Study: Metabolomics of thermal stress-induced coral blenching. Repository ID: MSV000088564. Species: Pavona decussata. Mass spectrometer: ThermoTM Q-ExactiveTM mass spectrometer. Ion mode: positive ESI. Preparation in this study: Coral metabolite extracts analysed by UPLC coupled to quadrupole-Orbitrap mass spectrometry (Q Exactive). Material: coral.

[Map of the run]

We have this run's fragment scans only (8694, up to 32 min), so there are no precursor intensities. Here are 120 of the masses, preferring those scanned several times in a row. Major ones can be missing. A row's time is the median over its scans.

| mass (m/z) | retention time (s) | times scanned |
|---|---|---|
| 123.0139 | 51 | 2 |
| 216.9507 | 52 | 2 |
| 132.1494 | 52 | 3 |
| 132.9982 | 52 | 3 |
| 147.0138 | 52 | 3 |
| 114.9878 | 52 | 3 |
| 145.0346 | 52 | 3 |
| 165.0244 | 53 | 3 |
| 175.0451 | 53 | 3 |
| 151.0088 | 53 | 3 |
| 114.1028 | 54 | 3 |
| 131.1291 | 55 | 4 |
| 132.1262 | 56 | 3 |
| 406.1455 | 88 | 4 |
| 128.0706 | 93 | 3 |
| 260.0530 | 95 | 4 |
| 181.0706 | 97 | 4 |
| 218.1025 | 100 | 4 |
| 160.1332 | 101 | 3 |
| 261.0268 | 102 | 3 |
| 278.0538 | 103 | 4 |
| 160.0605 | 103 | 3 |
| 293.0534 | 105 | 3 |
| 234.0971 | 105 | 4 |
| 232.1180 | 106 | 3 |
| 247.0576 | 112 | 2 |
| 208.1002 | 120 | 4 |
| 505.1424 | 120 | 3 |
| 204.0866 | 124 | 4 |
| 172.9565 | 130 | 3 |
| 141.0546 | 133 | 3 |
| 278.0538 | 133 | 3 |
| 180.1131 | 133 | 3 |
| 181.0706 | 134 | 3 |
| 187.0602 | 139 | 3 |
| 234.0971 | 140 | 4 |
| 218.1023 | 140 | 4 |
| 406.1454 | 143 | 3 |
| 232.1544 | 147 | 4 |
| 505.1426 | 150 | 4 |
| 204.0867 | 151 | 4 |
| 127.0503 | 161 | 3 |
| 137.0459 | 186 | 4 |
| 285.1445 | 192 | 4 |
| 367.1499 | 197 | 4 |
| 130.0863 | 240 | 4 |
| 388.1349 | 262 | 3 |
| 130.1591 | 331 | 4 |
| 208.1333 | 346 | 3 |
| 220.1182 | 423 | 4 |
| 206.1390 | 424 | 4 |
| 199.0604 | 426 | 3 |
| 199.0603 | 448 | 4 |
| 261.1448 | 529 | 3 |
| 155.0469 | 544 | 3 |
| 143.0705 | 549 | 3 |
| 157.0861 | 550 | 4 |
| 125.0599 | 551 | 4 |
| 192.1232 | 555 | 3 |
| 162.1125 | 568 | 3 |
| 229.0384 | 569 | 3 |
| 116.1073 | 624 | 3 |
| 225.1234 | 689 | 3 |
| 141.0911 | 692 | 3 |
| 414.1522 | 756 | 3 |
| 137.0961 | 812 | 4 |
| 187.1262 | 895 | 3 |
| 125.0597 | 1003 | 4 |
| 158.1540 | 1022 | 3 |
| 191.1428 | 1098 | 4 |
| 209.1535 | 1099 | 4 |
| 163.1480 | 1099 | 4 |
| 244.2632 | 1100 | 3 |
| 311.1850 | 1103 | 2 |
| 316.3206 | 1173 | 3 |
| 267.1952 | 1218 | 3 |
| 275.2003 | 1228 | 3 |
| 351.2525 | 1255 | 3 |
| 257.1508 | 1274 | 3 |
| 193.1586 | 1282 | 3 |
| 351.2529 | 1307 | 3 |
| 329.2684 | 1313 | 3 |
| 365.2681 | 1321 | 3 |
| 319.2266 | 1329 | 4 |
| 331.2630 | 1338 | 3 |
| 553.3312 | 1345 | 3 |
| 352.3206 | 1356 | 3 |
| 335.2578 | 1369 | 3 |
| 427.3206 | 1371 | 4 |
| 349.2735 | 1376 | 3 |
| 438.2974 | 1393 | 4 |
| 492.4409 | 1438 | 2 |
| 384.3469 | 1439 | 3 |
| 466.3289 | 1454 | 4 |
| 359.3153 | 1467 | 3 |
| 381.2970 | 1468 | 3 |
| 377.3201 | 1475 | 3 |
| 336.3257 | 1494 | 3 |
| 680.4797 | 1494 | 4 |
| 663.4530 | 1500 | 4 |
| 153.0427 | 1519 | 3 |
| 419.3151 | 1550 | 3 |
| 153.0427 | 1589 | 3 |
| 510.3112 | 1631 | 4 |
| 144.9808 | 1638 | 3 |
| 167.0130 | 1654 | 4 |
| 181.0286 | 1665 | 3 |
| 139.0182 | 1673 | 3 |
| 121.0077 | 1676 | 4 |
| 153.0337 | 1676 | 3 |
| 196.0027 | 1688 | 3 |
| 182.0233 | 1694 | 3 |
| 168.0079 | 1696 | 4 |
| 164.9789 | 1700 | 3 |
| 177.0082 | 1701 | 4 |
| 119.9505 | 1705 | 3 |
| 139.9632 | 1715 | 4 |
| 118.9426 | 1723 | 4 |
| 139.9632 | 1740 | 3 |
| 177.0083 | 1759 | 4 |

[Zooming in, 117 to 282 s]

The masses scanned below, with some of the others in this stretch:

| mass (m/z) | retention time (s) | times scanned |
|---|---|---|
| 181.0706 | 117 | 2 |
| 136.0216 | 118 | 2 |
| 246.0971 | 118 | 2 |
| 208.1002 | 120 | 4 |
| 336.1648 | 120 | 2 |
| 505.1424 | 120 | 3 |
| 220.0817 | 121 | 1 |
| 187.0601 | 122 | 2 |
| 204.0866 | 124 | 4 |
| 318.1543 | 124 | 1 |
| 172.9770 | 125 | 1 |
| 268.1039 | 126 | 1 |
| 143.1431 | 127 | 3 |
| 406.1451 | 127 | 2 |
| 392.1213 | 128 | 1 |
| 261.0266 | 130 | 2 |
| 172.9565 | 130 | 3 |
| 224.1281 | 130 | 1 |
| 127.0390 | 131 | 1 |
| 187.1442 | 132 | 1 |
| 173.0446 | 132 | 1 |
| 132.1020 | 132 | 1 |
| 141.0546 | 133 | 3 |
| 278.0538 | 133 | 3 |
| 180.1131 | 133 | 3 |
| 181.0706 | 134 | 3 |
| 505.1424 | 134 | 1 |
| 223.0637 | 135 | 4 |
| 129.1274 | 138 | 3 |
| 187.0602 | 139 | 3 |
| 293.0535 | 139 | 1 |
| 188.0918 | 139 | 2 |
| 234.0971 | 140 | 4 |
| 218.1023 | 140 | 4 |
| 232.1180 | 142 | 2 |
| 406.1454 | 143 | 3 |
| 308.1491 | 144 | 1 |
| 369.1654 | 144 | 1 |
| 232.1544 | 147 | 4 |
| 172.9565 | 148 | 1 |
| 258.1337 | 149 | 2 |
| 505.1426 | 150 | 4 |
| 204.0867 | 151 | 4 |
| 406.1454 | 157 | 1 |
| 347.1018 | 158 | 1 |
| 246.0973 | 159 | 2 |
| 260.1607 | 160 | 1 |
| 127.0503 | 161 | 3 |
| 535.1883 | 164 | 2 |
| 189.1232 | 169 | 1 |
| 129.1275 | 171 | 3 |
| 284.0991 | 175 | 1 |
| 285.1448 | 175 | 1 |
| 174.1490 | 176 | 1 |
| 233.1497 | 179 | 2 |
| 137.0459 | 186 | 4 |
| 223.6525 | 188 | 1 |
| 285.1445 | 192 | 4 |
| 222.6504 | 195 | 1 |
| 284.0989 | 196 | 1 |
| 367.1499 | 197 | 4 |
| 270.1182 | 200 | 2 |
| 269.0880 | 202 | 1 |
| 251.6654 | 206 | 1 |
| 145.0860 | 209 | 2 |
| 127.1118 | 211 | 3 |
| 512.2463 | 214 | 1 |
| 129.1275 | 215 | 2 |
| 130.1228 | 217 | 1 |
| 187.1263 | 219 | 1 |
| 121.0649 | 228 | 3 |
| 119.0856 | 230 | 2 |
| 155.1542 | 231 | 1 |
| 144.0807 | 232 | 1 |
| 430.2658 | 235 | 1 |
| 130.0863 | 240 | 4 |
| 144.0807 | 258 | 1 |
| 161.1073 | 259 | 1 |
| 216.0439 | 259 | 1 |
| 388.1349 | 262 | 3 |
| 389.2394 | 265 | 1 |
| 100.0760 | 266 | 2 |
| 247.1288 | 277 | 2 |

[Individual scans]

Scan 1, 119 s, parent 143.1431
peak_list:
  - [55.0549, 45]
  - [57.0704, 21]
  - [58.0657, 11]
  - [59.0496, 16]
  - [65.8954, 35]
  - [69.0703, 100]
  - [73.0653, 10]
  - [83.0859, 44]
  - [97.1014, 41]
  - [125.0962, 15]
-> Ion C9H19O+, likely [M+H]+ of C9H18O; structure open. Estimated probability 0.96.
Peak assignments:
m/z 55.0549 C4H7+ (C5H12O lost)
m/z 57.0704 C4H9+ (C5H10O lost)
m/z 59.0496 C3H7O+ (C6H12 lost)
m/z 69.0703 C5H9+ (C4H10O lost)
m/z 73.0653 C4H9O+ (C5H10 lost)
m/z 83.0859 C6H11+ (C3H8O lost)
m/z 97.1014 C7H13+ (C2H6O lost)

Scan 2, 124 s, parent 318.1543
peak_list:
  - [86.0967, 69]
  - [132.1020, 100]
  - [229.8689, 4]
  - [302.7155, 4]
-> Tentative composition C14H24NO7+. Estimated probability 0.88.
Peak assignments:
m/z 86.0967 C5H12N+
m/z 132.1020 C6H14NO2+ (C8H10O5 lost)

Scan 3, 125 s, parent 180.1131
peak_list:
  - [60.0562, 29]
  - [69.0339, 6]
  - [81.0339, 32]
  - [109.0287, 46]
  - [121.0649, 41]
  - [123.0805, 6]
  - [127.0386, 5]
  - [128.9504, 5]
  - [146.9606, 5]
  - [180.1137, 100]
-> Ion C9H14N3O+, likely [M+H]+ of C9H13N3O; structure open. Estimated probability 0.76.
Peak assignments:
m/z 69.0339 C4H5O+ (C5H9N3 lost)
m/z 81.0339 C5H5O+ (C4H9N3 lost)
m/z 121.0649 C8H9O+ (CH5N3 lost)
m/z 123.0805 C8H11O+ (CH3N3 lost)
m/z 180.1137 C9H14N3O+ (precursor)

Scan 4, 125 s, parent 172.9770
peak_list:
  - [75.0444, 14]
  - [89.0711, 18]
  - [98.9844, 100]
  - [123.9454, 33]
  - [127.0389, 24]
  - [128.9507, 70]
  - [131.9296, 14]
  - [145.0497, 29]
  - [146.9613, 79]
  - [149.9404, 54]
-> Reads as inorganic or metal-containing ion. Estimated probability 0.80.

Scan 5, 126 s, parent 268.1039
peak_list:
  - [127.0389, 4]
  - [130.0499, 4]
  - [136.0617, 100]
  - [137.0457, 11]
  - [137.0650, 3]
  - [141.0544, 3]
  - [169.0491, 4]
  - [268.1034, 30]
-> Likely Adenosine, Nc1ncnc2c1ncn2C1OC(CO)C(O)C1O (C10H13N5O4, [M+H]+). Estimated probability 0.79.
Peak assignments:
m/z 127.0389 C6H7O3+ (C4H7N5O lost)
m/z 130.0499 C5H8NO3+ (C5H6N4O lost)
m/z 136.0617 C5H6N5+ protonated adenine
m/z 137.0457 C5H5N4O+ (C5H9NO3 lost)
m/z 268.1034 C10H14N5O4+ (precursor)
Possible structures for C10H13N5O4 [M+H]+ (probability):
Adenosine, Nc1ncnc2c1ncn2C1OC(CO)C(O)C1O: 79%
not listed: 21%

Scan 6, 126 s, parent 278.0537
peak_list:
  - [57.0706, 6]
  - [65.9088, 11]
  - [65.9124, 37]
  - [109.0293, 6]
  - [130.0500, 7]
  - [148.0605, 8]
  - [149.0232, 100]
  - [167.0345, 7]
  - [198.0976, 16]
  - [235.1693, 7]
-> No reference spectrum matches. No confident formula. Neutral losses: SO3 to 198.0976. By mass alone: 130.0500 C5H8NO3+, 57.0706 C4H9+.

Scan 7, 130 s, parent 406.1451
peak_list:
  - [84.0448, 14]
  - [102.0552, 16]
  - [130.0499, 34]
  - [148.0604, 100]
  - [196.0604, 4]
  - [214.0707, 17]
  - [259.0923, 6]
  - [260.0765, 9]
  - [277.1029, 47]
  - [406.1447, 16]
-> [M+H]+ of C15H23N3O10; best candidate, uncertain: H-gamma-Glu-gamma-Glu-Glu-OH, NC(CCC(=O)NC(CCC(=O)NC(CCC(=O)O)C(=O)O)C(=O)O)C(=O)O. Estimated probability 0.56. Class: Carboxylic acids and derivatives.
Peak assignments:
m/z 84.0448 C4H6NO+
m/z 102.0552 C4H8NO2+
m/z 130.0499 C5H8NO3+
m/z 148.0604 C5H10NO4+
m/z 214.0707 C9H12NO5+ (C6H12N2O5 lost)
m/z 259.0923 C10H15N2O6+ (C5H9NO4 lost)
m/z 260.0765 C10H14NO7+ (C5H10N2O3 lost)
m/z 277.1029 C10H17N2O7+ (C5H7NO3 lost)
m/z 406.1447 C15H24N3O10+ (precursor)
Possible structures for C15H23N3O10 [M+H]+ (probability):
H-gamma-Glu-gamma-Glu-Glu-OH, NC(CCC(=O)NC(CCC(=O)NC(CCC(=O)O)C(=O)O)C(=O)O)C(=O)O: 56%
H-Glu-Glu-Glu-OH, NC(CCC(=O)O)C(=O)NC(CCC(=O)O)C(=O)NC(CCC(=O)O)C(=O)O: 6%
NC(CCC(=O)NC(CCC(=O)O)C(=O)NC(CCC(=O)O)C(=O)O)C(=O)O: 5%
NC(CCC(=O)O)C(=O)NC(CCC(=O)NC(CCC(=O)O)C(=O)O)C(=O)O: 3%
not listed: 30%

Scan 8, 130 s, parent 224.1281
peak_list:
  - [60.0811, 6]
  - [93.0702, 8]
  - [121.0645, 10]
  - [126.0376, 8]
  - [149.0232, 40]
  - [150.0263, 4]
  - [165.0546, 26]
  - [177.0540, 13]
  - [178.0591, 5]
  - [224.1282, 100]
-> Tentative composition C12H18NO3+. The call may need more than this one scan.

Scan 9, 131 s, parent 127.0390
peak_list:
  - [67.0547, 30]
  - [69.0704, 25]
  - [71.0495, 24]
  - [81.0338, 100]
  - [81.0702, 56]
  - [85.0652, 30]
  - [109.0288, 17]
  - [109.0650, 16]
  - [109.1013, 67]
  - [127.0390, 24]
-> Tentative composition C6H7O3+.

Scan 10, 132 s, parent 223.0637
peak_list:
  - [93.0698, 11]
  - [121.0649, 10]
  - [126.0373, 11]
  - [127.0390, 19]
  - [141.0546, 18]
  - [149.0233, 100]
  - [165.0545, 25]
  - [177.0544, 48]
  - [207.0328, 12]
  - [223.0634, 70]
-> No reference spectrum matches. No confident formula. By mass alone: 121.0649 C8H9O+, 93.0698 C7H9+.

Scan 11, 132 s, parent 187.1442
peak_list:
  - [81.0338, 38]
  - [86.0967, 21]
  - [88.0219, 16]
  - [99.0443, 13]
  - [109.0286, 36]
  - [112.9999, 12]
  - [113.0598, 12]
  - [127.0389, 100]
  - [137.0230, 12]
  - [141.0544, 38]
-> Tentative composition C9H19N2O2+. The call may need more than this one scan. Some main peaks are unassigned, so the spectrum may be mixed.

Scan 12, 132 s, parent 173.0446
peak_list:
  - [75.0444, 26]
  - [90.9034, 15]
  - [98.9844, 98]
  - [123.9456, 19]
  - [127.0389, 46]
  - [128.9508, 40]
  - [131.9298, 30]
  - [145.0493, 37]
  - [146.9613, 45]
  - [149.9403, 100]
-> Tentative composition C7H9O5+. The call may need more than this one scan. Some main peaks are unassigned, so the spectrum may be mixed.

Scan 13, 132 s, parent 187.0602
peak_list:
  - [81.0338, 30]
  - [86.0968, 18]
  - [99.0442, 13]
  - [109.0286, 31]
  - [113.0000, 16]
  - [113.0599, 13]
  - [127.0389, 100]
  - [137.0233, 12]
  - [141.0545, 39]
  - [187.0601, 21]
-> Formula C8H10O5 ([M+H]+), rings plus double bonds: 4. No structure assigned.
Peak assignments:
m/z 81.0338 C5H5O+ (C3H6O4 lost)
m/z 99.0442 C5H7O2+ (C3H4O3 lost)
m/z 109.0286 C6H5O2+ (C2H6O3 lost)
m/z 113.0599 C6H9O2+ (C2H2O3 lost)
m/z 127.0389 C6H7O3+ (C2H4O2 lost)
m/z 137.0233 C7H5O3+
m/z 141.0545 C7H9O3+ (CH2O2 lost)
m/z 187.0601 C8H11O5+ (precursor)

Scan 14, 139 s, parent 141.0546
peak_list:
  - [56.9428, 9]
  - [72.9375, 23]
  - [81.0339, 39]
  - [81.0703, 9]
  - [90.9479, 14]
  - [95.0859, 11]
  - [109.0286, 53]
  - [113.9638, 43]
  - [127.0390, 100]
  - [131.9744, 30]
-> Composition C7H9O3+; not identified further. Estimated probability 1.00.
Peak assignments:
m/z 81.0339 C5H5O+ (C2H4O2 lost)
m/z 109.0286 C6H5O2+ (CH4O lost)
m/z 127.0390 C6H7O3+ (CH2 lost)
Possible structures for C7H8O3 [M+H]+ (probability):
COCc1ccc(C=O)o1: 3%
methyl 2-oxabicyclo[3.1.0]hex-3-ene-4-carboxylate, COC(=O)C1=COC2CC12: 3%
methyl 2-methyl-3-oxocyclobutene-1-carboxylate, COC(=O)C1=C(C)C(=O)C1: 3%
methyl 5-oxocyclopentene-1-carboxylate, COC(=O)C1=CCCC1=O: 3%
not listed: 88%

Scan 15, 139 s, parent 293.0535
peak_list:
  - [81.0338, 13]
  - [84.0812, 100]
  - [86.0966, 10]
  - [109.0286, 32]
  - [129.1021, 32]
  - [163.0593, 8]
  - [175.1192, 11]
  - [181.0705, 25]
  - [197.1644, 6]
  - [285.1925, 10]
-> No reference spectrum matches. Tentative formulas, best first: C9H14N2O7P+ 0.47. By mass alone: 109.0286 C6H5O2+, 86.0966 C5H12N+, 84.0812 C5H10N+, 81.0338 C5H5O+.

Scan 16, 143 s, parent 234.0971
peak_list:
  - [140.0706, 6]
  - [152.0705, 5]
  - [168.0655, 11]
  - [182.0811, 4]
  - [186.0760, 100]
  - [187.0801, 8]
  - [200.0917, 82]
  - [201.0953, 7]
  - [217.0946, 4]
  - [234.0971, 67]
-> Ion C9H16NO6+, likely [M+H]+ of C9H15NO6; structure open. Estimated probability 0.76.
Peak assignments:
m/z 140.0706 C7H10NO2+ (C2H6O4 lost)
m/z 152.0705 C8H10NO2+
m/z 168.0655 C8H10NO3+
m/z 186.0760 C8H12NO4+ (CH4O2 lost)
m/z 234.0971 C9H16NO6+ (precursor)

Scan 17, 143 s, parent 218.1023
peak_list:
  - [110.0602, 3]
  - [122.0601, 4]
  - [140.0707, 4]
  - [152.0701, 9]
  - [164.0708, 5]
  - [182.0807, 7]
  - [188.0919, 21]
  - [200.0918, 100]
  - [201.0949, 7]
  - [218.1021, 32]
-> Ion C9H16NO5+, likely [M+H]+ of C9H15NO5; structure open. Estimated probability 0.72.
Peak assignments:
m/z 122.0601 C7H8NO+
m/z 140.0707 C7H10NO2+ (C2H6O3 lost)
m/z 152.0701 C8H10NO2+
m/z 164.0708 C9H10NO2+ (3 H2O lost)
m/z 182.0807 C9H12NO3+ (2 H2O lost)
m/z 188.0919 C8H14NO4+ (CH2O lost)
m/z 200.0918 C9H14NO4+ (H2O lost)
m/z 218.1021 C9H16NO5+ (precursor)
Possible structures for C9H15NO5 [M+H]+ (probability):
COC1=C(NCO)CC(O)(CO)CC1=O (in silico): 20%
O=C1CCC2(CO)C(O)C(O)C(O)CN12: 5%
not listed: 75%

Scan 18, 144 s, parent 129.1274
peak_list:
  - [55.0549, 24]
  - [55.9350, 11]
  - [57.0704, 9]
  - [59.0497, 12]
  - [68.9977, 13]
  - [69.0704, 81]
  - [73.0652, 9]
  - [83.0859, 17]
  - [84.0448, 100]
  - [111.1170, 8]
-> Ion C8H17O+, likely [M+H]+ of C8H16O; structure open. Estimated probability 0.98.
Peak assignments:
m/z 55.0549 C4H7+ (C4H10O lost)
m/z 57.0704 C4H9+ (C4H8O lost)
m/z 59.0497 C3H7O+ (C5H10 lost)
m/z 69.0704 C5H9+ (C3H8O lost)
m/z 73.0652 C4H9O+ (C4H8 lost)
m/z 83.0859 C6H11+ (C2H6O lost)
m/z 111.1170 C8H15+ (H2O lost)
Possible structures for C8H16O [M+H]+ (probability):
1-Octen-3-ol, C=CC(O)CCCCC: 10%
2,5-dimethylhexanal, CC(C)CCC(C)C=O: 3%
not listed: 87%

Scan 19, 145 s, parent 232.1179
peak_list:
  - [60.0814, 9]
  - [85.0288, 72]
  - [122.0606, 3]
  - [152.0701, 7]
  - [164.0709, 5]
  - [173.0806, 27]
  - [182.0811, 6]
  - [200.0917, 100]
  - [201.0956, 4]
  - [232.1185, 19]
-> Composition C10H18NO5+; not identified further. Estimated probability 0.98.
Peak assignments:
m/z 60.0814 C3H10N+ (C7H8O5 lost)
m/z 85.0288 C4H5O2+ (C6H13NO3 lost)
m/z 152.0701 C8H10NO2+
m/z 164.0709 C9H10NO2+
m/z 173.0806 C8H13O4+ (C2H5NO lost)
m/z 182.0811 C9H12NO3+
m/z 200.0917 C9H14NO4+ (CH4O lost)
m/z 232.1185 C10H18NO5+ (precursor)

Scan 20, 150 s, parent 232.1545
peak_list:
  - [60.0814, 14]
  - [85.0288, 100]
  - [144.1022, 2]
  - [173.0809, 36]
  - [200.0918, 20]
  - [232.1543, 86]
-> CAR 4:0, C11H21NO4, [M+H]+ (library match). Belongs to acylcarnitine.
Peak assignments:
m/z 60.0814 C3H10N+ (C8H12O4 lost)
m/z 85.0288 C4H5O2+ (C7H17NO2 lost)
m/z 144.1022 C7H14NO2+ (C4H8O2 lost)
m/z 173.0809 C8H13O4+ (C3H9N lost)
m/z 232.1543 C11H22NO4+ (precursor)

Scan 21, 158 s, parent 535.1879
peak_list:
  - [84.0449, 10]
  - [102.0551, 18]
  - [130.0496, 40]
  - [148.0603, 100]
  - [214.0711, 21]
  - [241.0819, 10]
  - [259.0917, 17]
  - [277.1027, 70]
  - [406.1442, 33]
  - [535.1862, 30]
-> Ion C20H31N4O13+, likely [M+H]+ of C20H30N4O13; structure open. Estimated probability 1.00. Class: Carboxylic acids and derivatives.
Peak assignments:
m/z 84.0449 C4H6NO+
m/z 102.0551 C4H8NO2+
m/z 130.0496 C5H8NO3+
m/z 148.0603 C5H10NO4+
m/z 214.0711 C9H12NO5+
m/z 241.0819 C10H13N2O5+
m/z 277.1027 C10H17N2O7+
m/z 535.1862 C20H31N4O13+ (precursor)
Possible structures for C20H30N4O13 [M+H]+ (probability):
NC(CCC(=O)NC(CCC(=O)NC(CCC(=O)NC(CCC(=O)O)C(=O)O)C(=O)O)C(=O)O)C(=O)O (in silico): 15%
NC(CCC(=O)NC(CCC(=O)NC(CCC(=O)O)C(=O)NC(CCC(=O)O)C(=O)O)C(=O)O)C(=O)O: 14%
NC(CCC(=O)NC(CCC(=O)O)C(=O)NC(CCC(=O)NC(CCC(=O)O)C(=O)O)C(=O)O)C(=O)O: 10%
not listed: 61%

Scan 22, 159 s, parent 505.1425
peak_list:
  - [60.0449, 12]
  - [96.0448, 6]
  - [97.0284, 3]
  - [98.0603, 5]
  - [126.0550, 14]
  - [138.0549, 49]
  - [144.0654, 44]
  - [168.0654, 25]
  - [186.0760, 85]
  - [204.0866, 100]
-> Composition C16H30N2O14P+; not identified further. Estimated probability 0.97.
Peak assignments:
m/z 60.0449 C2H6NO+
m/z 96.0448 C5H6NO+
m/z 98.0603 C5H8NO+
m/z 126.0550 C6H8NO2+
m/z 138.0549 C7H8NO2+
m/z 144.0654 C6H10NO3+
m/z 168.0654 C8H10NO3+
m/z 186.0760 C8H12NO4+
m/z 204.0866 C8H14NO5+

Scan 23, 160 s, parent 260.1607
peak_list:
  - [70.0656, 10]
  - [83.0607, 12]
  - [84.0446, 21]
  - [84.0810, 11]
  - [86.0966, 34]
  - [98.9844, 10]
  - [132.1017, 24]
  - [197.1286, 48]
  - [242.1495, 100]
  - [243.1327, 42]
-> Ion C11H22N3O4+, likely [M+H]+ of C11H21N3O4; structure open. Estimated probability 0.96.
Peak assignments:
m/z 70.0656 C4H8N+ (C7H14N2O4 lost)
m/z 83.0607 C4H7N2+ (C7H15NO4 lost)
m/z 84.0446 C4H6NO+ (C7H16N2O3 lost)
m/z 84.0810 C5H10N+ (C6H12N2O4 lost)
m/z 86.0966 C5H12N+ (C6H10N2O4 lost)
m/z 132.1017 C6H14NO2+ (C5H8N2O2 lost)
m/z 197.1286 C10H17N2O2+ (CH5NO2 lost)
m/z 242.1495 C11H20N3O3+ (H2O lost)
Possible structures for C11H21N3O4 [M+H]+ (probability):
Gln-Ile, CCC(C)C(NC(=O)C(N)CCC(N)=O)C(=O)O: 10%
Gln-Leu, CC(C)CC(NC(=O)C(N)CCC(N)=O)C(=O)O: 6%
not listed: 84%

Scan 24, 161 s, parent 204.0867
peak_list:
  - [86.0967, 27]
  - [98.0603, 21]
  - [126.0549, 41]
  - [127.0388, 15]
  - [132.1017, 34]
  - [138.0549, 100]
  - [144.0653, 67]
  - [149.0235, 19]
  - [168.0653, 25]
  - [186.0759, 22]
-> Composition C8H14NO5+; not identified further. Estimated probability 1.00. Class: Organooxygen compounds.
Peak assignments:
m/z 86.0967 C5H12N+ (C3H2O5 lost)
m/z 98.0603 C5H8NO+ (C3H6O4 lost)
m/z 126.0549 C6H8NO2+ (C2H6O3 lost)
m/z 127.0388 C6H7O3+ (C2H7NO2 lost)
m/z 132.1017 C6H14NO2+ (C2O3 lost)
m/z 138.0549 C7H8NO2+
m/z 144.0653 C6H10NO3+ (C2H4O2 lost)
m/z 168.0653 C8H10NO3+ (2 H2O lost)
m/z 186.0759 C8H12NO4+ (H2O lost)

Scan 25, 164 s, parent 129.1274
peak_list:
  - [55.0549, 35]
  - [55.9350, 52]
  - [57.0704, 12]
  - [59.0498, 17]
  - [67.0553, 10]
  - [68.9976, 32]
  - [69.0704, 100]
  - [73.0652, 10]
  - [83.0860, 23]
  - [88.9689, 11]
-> Ion C8H17O+, likely [M+H]+ of C8H16O; structure open. Estimated probability 0.97.
Peak assignments:
m/z 55.0549 C4H7+ (C4H10O lost)
m/z 57.0704 C4H9+ (C4H8O lost)
m/z 59.0498 C3H7O+ (C5H10 lost)
m/z 67.0553 C5H7+
m/z 69.0704 C5H9+ (C3H8O lost)
m/z 73.0652 C4H9O+ (C4H8 lost)
m/z 83.0860 C6H11+ (C2H6O lost)
Possible structures for C8H16O [M+H]+ (probability):
1-Octen-3-ol, C=CC(O)CCCCC: 9%
2,5-dimethylhexanal, CC(C)CCC(C)C=O: 4%
2-methylheptanal, CCCCCC(C)C=O: 3%
not listed: 84%

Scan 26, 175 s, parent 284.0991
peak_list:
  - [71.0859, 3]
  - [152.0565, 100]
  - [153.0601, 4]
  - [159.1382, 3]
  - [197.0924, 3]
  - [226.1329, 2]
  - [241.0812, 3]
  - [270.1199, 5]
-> Ion C10H14N5O5+, likely [M+H]+ of C10H13N5O5; structure open. Estimated probability 0.70.
Peak assignments:
m/z 152.0565 C5H6N5O+ (C5H8O4 lost)
Possible structures for C10H13N5O5 [M+H]+ (probability):
Guanosine, Nc1nc2c(ncn2C2OC(CO)C(O)C2O)c(=O)[nH]1: 22%
Crotonoside, Nc1nc(O)nc2c1ncn2C1OC(CO)C(O)C1O: 5%
not listed: 73%

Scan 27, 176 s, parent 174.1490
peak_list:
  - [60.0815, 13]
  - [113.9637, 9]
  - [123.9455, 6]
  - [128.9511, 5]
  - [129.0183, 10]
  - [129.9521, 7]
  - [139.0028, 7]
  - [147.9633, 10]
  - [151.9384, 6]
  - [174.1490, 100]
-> Composition C9H20NO2+; not identified further.

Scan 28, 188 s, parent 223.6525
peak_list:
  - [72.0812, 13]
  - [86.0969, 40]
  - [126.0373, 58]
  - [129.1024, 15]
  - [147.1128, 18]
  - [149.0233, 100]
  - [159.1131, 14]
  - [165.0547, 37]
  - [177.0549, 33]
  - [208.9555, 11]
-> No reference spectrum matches. No confident formula.

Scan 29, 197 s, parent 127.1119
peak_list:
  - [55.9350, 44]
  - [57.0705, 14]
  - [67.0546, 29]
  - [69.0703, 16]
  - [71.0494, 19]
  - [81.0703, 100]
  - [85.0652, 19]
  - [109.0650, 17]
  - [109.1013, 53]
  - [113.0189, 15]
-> Ion C8H15O+, likely [M+H]+ of C8H14O; structure open. Estimated probability 0.94.
Peak assignments:
m/z 57.0705 C4H9+ (C4H6O lost)
m/z 67.0546 C5H7+ (C3H8O lost)
m/z 69.0703 C5H9+ (C3H6O lost)
m/z 71.0494 C4H7O+ (C4H8 lost)
m/z 81.0703 C6H9+ (C2H6O lost)
m/z 85.0652 C5H9O+ (C3H6 lost)
m/z 109.1013 C8H13+ (H2O lost)

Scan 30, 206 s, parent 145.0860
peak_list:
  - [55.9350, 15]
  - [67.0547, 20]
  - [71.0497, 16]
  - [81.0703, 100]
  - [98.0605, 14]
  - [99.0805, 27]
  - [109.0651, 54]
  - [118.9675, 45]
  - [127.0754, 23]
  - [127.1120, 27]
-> Ion C7H13O3+, likely [M+H]+ of C7H12O3; structure open. Estimated probability 0.91.
Peak assignments:
m/z 67.0547 C5H7+ (C2H6O3 lost)
m/z 71.0497 C4H7O+ (C3H6O2 lost)
m/z 81.0703 C6H9+ (CH2O2 + H2O lost)
m/z 99.0805 C6H11O+ (CH2O2 lost)
m/z 109.0651 C7H9O+ (2 H2O lost)
m/z 127.0754 C7H11O2+ (H2O lost)

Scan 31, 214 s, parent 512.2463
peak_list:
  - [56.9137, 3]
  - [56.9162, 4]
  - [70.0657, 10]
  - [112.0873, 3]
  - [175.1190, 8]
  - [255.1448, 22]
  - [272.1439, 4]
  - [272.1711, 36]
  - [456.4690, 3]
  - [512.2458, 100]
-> Ion C21H34N7O8+, likely [M+H]+ of C21H33N7O8; structure open. Estimated probability 0.91. Class: Polypeptides.
Peak assignments:
m/z 70.0657 C4H8N+
m/z 112.0873 C5H10N3+
m/z 175.1190 C6H15N4O2+
m/z 512.2458 C21H34N7O8+ (precursor)
Possible structures for C21H33N7O8 [M+H]+ (probability):
N=C(N)NCCCC(NC(=O)C1CCCN1C(=O)C(CCC(=O)O)NC(=O)C1CCC(=O)N1)C(=O)O (in silico): 13%
not listed: 87%

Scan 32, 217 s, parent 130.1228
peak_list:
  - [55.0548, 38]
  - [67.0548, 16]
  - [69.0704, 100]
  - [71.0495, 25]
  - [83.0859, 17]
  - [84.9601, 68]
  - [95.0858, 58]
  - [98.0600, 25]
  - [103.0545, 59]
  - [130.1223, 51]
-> Composition C7H16NO+; not identified further. Estimated probability 0.99.
Peak assignments:
m/z 55.0548 C4H7+ (C3H9NO lost)
m/z 67.0548 C5H7+
m/z 69.0704 C5H9+ (C2H7NO lost)
m/z 71.0495 C4H7O+ (C3H9N lost)
m/z 83.0859 C6H11+ (CH5NO lost)
m/z 95.0858 C7H11+ (H2O + NH3 lost)
m/z 130.1223 C7H16NO+ (precursor)

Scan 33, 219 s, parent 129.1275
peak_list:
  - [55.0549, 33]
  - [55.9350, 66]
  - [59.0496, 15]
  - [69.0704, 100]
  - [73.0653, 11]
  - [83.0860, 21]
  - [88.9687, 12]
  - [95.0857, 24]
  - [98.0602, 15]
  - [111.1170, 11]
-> Ion C8H17O+, likely [M+H]+ of C8H16O; structure open. Estimated probability 0.97.
Peak assignments:
m/z 55.0549 C4H7+ (C4H10O lost)
m/z 59.0496 C3H7O+ (C5H10 lost)
m/z 69.0704 C5H9+ (C3H8O lost)
m/z 73.0653 C4H9O+ (C4H8 lost)
m/z 83.0860 C6H11+ (C2H6O lost)
m/z 95.0857 C7H11+
m/z 111.1170 C8H15+ (H2O lost)
Possible structures for C8H16O [M+H]+ (probability):
1-Octen-3-ol, C=CC(O)CCCCC: 9%
2,5-dimethylhexanal, CC(C)CCC(C)C=O: 4%
2-methylheptanal, CCCCCC(C)C=O: 3%
not listed: 84%

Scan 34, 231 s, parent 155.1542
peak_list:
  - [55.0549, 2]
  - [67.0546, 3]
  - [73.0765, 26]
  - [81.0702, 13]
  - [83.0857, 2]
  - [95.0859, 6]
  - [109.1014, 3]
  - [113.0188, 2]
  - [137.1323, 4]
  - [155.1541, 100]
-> Ion C9H19N2+, likely [M+H]+ of C9H18N2; structure open. Estimated probability 0.80. Class: Organonitrogen compounds.
Peak assignments:
m/z 55.0549 C4H7+ (C5H12N2 lost)
m/z 67.0546 C5H7+ (C4H12N2 lost)
m/z 73.0765 C3H9N2+ (C6H10 lost)
m/z 81.0702 C6H9+ (C3H10N2 lost)
m/z 83.0857 C6H11+ (C3H8N2 lost)
m/z 95.0859 C7H11+ (C2H8N2 lost)
m/z 109.1014 C8H13+ (CH6N2 lost)
m/z 155.1541 C9H19N2+ (precursor)

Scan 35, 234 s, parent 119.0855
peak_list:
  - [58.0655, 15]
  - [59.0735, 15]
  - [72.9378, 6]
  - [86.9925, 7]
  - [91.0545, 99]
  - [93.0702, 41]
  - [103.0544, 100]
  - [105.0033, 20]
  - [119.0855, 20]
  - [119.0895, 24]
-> Composition C9H11+; not identified further. Estimated probability 0.98.
Peak assignments:
m/z 91.0545 C7H7+ (C2H4 lost)
m/z 93.0702 C7H9+ (C2H2 lost)
m/z 103.0544 C8H7+ (CH4 lost)
m/z 119.0855 C9H11+ (precursor)

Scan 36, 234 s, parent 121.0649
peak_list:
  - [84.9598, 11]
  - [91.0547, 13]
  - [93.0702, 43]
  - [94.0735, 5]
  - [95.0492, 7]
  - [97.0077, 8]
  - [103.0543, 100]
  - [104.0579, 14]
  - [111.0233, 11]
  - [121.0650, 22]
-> Composition C8H9O+; not identified further. Estimated probability 1.00.
Peak assignments:
m/z 91.0547 C7H7+ (CH2O lost)
m/z 93.0702 C7H9+ (CO lost)
m/z 95.0492 C6H7O+ (C2H2 lost)
m/z 103.0543 C8H7+ (H2O lost)
m/z 121.0650 C8H9O+ (precursor)

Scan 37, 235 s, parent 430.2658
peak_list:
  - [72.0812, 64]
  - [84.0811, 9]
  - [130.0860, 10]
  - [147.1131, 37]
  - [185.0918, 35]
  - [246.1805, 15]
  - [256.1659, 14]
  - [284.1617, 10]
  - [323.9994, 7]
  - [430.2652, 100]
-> Ion C19H36N5O6+, likely [M+H]+ of C19H35N5O6; structure open. Estimated probability 0.95.
Peak assignments:
m/z 72.0812 C4H10N+
m/z 84.0811 C5H10N+
m/z 130.0860 C6H12NO2+
m/z 147.1131 C6H15N2O2+
m/z 185.0918 C8H13N2O3+
m/z 256.1659 C12H22N3O3+ (C7H14N2O3 lost)
m/z 284.1617 C13H22N3O4+ (C6H14N2O2 lost)
m/z 430.2652 C19H36N5O6+ (precursor)

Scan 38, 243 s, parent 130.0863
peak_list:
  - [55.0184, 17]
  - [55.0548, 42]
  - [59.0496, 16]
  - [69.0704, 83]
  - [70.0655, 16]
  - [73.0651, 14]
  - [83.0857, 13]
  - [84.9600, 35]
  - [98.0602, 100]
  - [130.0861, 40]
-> Composition C6H12NO2+; not identified further. Estimated probability 1.00.
Peak assignments:
m/z 55.0184 C3H3O+ (C3H9NO lost)
m/z 55.0548 C4H7+ (C2H5NO2 lost)
m/z 59.0496 C3H7O+ (C3H5NO lost)
m/z 69.0704 C5H9+ (CH3NO2 lost)
m/z 70.0655 C4H8N+ (C2H4O2 lost)
m/z 73.0651 C4H9O+ (C2H3NO lost)
m/z 98.0602 C5H8NO+ (CH4O lost)
m/z 130.0861 C6H12NO2+ (precursor)

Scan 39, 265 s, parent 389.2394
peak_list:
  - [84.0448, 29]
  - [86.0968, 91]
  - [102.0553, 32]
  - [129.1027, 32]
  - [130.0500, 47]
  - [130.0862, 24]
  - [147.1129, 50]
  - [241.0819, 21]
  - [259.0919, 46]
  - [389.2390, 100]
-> Ion C17H33N4O6+, likely [M+H]+ of C17H32N4O6; structure open. Estimated probability 0.99.
Peak assignments:
m/z 84.0448 C4H6NO+
m/z 86.0968 C5H12N+
m/z 102.0553 C4H8NO2+
m/z 129.1027 C6H13N2O+
m/z 130.0500 C5H8NO3+
m/z 130.0862 C6H12NO2+
m/z 147.1129 C6H15N2O2+
m/z 259.0919 C10H15N2O6+ (C7H18N2 lost)
m/z 389.2390 C17H33N4O6+ (precursor)
Possible structures for C17H32N4O6 [M+H]+ (probability):
glutamylisoleucyllysine, CCC(C)C(NC(=O)C(N)CCC(=O)O)C(=O)NC(CCCCN)C(=O)O: 8%
glutamylleucyllysine, CC(C)CC(NC(=O)C(N)CCC(=O)O)C(=O)NC(CCCCN)C(=O)O: 5%
CC(C)CC(NC(=O)CCC(N)C(=O)O)C(=O)NC(CCCCN)C(=O)O: 3%
not listed: 84%

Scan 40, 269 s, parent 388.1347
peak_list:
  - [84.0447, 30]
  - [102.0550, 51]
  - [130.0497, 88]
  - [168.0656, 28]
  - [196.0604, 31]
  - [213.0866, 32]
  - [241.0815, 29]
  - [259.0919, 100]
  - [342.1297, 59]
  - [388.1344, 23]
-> Composition C15H22N3O9+; not identified further. Estimated probability 0.93.
Peak assignments:
m/z 84.0447 C4H6NO+
m/z 102.0550 C4H8NO2+
m/z 130.0497 C5H8NO3+
m/z 168.0656 C8H10NO3+
m/z 196.0604 C9H10NO4+ (C6H12N2O5 lost)
m/z 213.0866 C9H13N2O4+ (C6H9NO5 lost)
m/z 241.0815 C10H13N2O5+ (C5H9NO4 lost)
m/z 259.0919 C10H15N2O6+ (C5H7NO3 lost)
m/z 342.1297 C14H20N3O7+ (CH2O2 lost)
m/z 388.1344 C15H22N3O9+ (precursor)

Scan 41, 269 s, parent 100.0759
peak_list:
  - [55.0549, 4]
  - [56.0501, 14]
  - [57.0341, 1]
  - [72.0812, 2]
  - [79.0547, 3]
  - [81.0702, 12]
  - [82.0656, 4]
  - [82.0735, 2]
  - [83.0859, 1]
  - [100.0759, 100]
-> Ion C5H10NO+, likely [M+H]+ of C5H9NO; structure open. Estimated probability 0.81.
Peak assignments:
m/z 55.0549 C4H7+ (CH3NO lost)
m/z 56.0501 C3H6N+ (C2H4O lost)
m/z 57.0341 C3H5O+ (C2H5N lost)
m/z 72.0812 C4H10N+ (CO lost)
m/z 82.0656 C5H8N+ (H2O lost)
m/z 100.0759 C5H10NO+ (precursor)

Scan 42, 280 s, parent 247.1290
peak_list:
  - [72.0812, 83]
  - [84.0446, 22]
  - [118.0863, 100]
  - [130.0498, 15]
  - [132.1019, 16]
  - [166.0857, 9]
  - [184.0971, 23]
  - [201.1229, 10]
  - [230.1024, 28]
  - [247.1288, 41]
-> [M+H]+ of C10H18N2O5; best candidate, uncertain: gamma-glutamylvaline, CC(C)C(NC(=O)CCC(N)C(=O)O)C(=O)O. Estimated probability 0.68. Class: Carboxylic acids and derivatives.
Peak assignments:
m/z 72.0812 C4H10N+ (C6H9NO5 lost)
m/z 84.0446 C4H6NO+ (C6H13NO4 lost)
m/z 118.0863 C5H12NO2+ (C5H7NO3 lost)
m/z 130.0498 C5H8NO3+ (C5H11NO2 lost)
m/z 132.1019 C6H14NO2+ (C4H5NO3 lost)
m/z 166.0857 C9H12NO2+
m/z 184.0971 C9H14NO3+ (CH5NO2 lost)
m/z 201.1229 C9H17N2O3+ (CH2O2 lost)
m/z 230.1024 C10H16NO5+ (NH3 lost)
m/z 247.1288 C10H19N2O5+ (precursor)
Possible structures for C10H18N2O5 [M+H]+ (probability):
gamma-glutamylvaline, CC(C)C(NC(=O)CCC(N)C(=O)O)C(=O)O: 68%
2-amino-5-[[(1S)-1-carboxybutyl]amino]-5-oxopentanoic acid, CCCC(NC(=O)CCC(N)C(=O)O)C(=O)O: 4%
not listed: 28%

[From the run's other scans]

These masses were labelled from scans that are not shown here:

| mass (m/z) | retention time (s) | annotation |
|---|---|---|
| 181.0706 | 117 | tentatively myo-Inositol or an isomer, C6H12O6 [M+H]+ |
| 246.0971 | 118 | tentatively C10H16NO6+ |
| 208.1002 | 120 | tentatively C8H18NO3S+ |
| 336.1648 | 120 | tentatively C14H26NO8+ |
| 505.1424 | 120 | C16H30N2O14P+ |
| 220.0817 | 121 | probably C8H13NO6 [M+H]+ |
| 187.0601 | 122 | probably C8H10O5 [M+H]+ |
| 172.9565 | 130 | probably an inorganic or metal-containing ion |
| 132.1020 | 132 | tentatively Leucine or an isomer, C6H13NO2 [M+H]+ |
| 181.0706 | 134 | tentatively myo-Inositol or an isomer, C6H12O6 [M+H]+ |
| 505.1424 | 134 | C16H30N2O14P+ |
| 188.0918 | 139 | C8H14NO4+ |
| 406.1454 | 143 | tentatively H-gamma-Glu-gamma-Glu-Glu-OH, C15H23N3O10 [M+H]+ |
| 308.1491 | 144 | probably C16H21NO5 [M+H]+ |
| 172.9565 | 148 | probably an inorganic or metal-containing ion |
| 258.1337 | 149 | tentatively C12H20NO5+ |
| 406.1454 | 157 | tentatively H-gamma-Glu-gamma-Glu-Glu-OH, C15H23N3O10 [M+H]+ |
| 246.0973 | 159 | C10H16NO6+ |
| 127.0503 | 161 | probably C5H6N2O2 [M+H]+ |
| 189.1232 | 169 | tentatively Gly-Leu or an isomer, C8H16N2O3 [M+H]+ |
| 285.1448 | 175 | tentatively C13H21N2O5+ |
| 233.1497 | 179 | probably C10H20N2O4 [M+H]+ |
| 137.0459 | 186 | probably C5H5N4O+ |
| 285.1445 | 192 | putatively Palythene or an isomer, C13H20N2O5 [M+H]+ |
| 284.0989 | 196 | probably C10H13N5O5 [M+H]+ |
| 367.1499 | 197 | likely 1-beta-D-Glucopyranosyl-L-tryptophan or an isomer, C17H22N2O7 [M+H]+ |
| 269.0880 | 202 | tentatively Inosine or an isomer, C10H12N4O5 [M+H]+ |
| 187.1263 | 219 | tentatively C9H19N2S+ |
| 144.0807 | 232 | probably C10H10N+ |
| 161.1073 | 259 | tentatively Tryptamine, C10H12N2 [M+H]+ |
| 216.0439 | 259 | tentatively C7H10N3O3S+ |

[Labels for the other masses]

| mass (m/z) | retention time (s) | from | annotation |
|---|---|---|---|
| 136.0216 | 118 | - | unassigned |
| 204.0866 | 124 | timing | probably [M+NH4]+ of the molecule that gives 187.0601 (C8H10O5) |
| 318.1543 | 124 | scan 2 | tentatively C14H24NO7+ |
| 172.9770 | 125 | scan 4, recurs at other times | probably an inorganic or metal-containing ion (perhaps background, or a peak's tail) |
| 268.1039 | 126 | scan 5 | likely Adenosine, C10H13N5O4 [M+H]+ |
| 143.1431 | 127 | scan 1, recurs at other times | probably C9H18O [M+H]+ (perhaps background, or a peak's tail) |
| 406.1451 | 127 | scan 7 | tentatively H-gamma-Glu-gamma-Glu-Glu-OH, C15H23N3O10 [M+H]+ |
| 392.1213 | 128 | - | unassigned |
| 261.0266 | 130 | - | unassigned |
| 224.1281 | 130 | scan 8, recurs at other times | tentatively C12H18NO3+ (perhaps background, or a peak's tail) |
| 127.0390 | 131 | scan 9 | tentatively C6H7O3+ |
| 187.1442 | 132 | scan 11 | tentatively C9H19N2O2+ (the spectrum may be mixed) |
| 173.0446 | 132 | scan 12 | tentatively C7H9O5+ (the spectrum may be mixed) |
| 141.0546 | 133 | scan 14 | C7H9O3+ |
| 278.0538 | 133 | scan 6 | unassigned |
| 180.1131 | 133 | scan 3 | probably C9H13N3O [M+H]+ |
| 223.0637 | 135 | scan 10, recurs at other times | unassigned (perhaps background, or a peak's tail) |
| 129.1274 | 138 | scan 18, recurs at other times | probably C8H16O [M+H]+ (perhaps background, or a peak's tail) |
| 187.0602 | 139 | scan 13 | probably C8H10O5 [M+H]+ |
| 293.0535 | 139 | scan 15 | unassigned |
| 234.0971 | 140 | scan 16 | probably C9H15NO6 [M+H]+ |
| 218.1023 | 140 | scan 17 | probably C9H15NO5 [M+H]+ |
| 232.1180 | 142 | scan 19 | C10H18NO5+ |
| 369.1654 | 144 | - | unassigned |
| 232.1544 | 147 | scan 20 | putatively CAR 4:0, C11H21NO4 [M+H]+ |
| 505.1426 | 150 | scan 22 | C16H30N2O14P+ |
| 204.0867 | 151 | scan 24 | C8H14NO5+ |
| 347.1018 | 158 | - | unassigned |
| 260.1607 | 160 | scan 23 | probably C11H21N3O4 [M+H]+ |
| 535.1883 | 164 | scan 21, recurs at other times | probably C20H30N4O13 [M+H]+ (perhaps background, or a peak's tail) |
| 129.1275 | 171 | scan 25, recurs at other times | probably C8H16O [M+H]+ (perhaps background, or a peak's tail) |
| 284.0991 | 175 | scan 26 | probably C10H13N5O5 [M+H]+ |
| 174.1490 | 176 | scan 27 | probably C9H20NO2+ |
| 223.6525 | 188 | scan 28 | unassigned |
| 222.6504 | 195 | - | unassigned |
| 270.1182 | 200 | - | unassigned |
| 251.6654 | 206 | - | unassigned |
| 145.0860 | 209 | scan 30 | probably C7H12O3 [M+H]+ |
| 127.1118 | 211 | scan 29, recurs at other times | probably C8H14O [M+H]+ (perhaps background, or a peak's tail) |
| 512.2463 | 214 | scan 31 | probably C21H33N7O8 [M+H]+ |
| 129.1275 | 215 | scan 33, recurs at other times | probably C8H16O [M+H]+ (perhaps background, or a peak's tail) |
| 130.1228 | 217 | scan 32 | C7H16NO+ |
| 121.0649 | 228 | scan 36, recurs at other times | C8H9O+ (perhaps background, or a peak's tail) |
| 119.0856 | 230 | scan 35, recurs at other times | C9H11+ (perhaps background, or a peak's tail) |
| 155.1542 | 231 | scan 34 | probably C9H18N2 [M+H]+ |
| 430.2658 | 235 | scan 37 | probably C19H35N5O6 [M+H]+ |
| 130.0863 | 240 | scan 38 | C6H12NO2+ |
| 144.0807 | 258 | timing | probably [M+H-NH3]+ of the molecule that gives 161.1073 (tentatively Tryptamine) |
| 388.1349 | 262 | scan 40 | C15H22N3O9+ |
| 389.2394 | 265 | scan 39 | probably C17H32N4O6 [M+H]+ |
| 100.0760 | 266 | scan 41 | probably C5H9NO [M+H]+ |
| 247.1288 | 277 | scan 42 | tentatively gamma-glutamylvaline, C10H18N2O5 [M+H]+ |

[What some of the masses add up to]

- At 122 s, 2 masses probably come from one molecule, C8H10O5: 187.0601 [M+H]+ and 204.0866 [M+NH4]+.
- At 259 s, 2 masses probably come from one molecule, tentatively Tryptamine (C10H12N2): 161.1073 [M+H]+ and 144.0807 [M+H-NH3]+.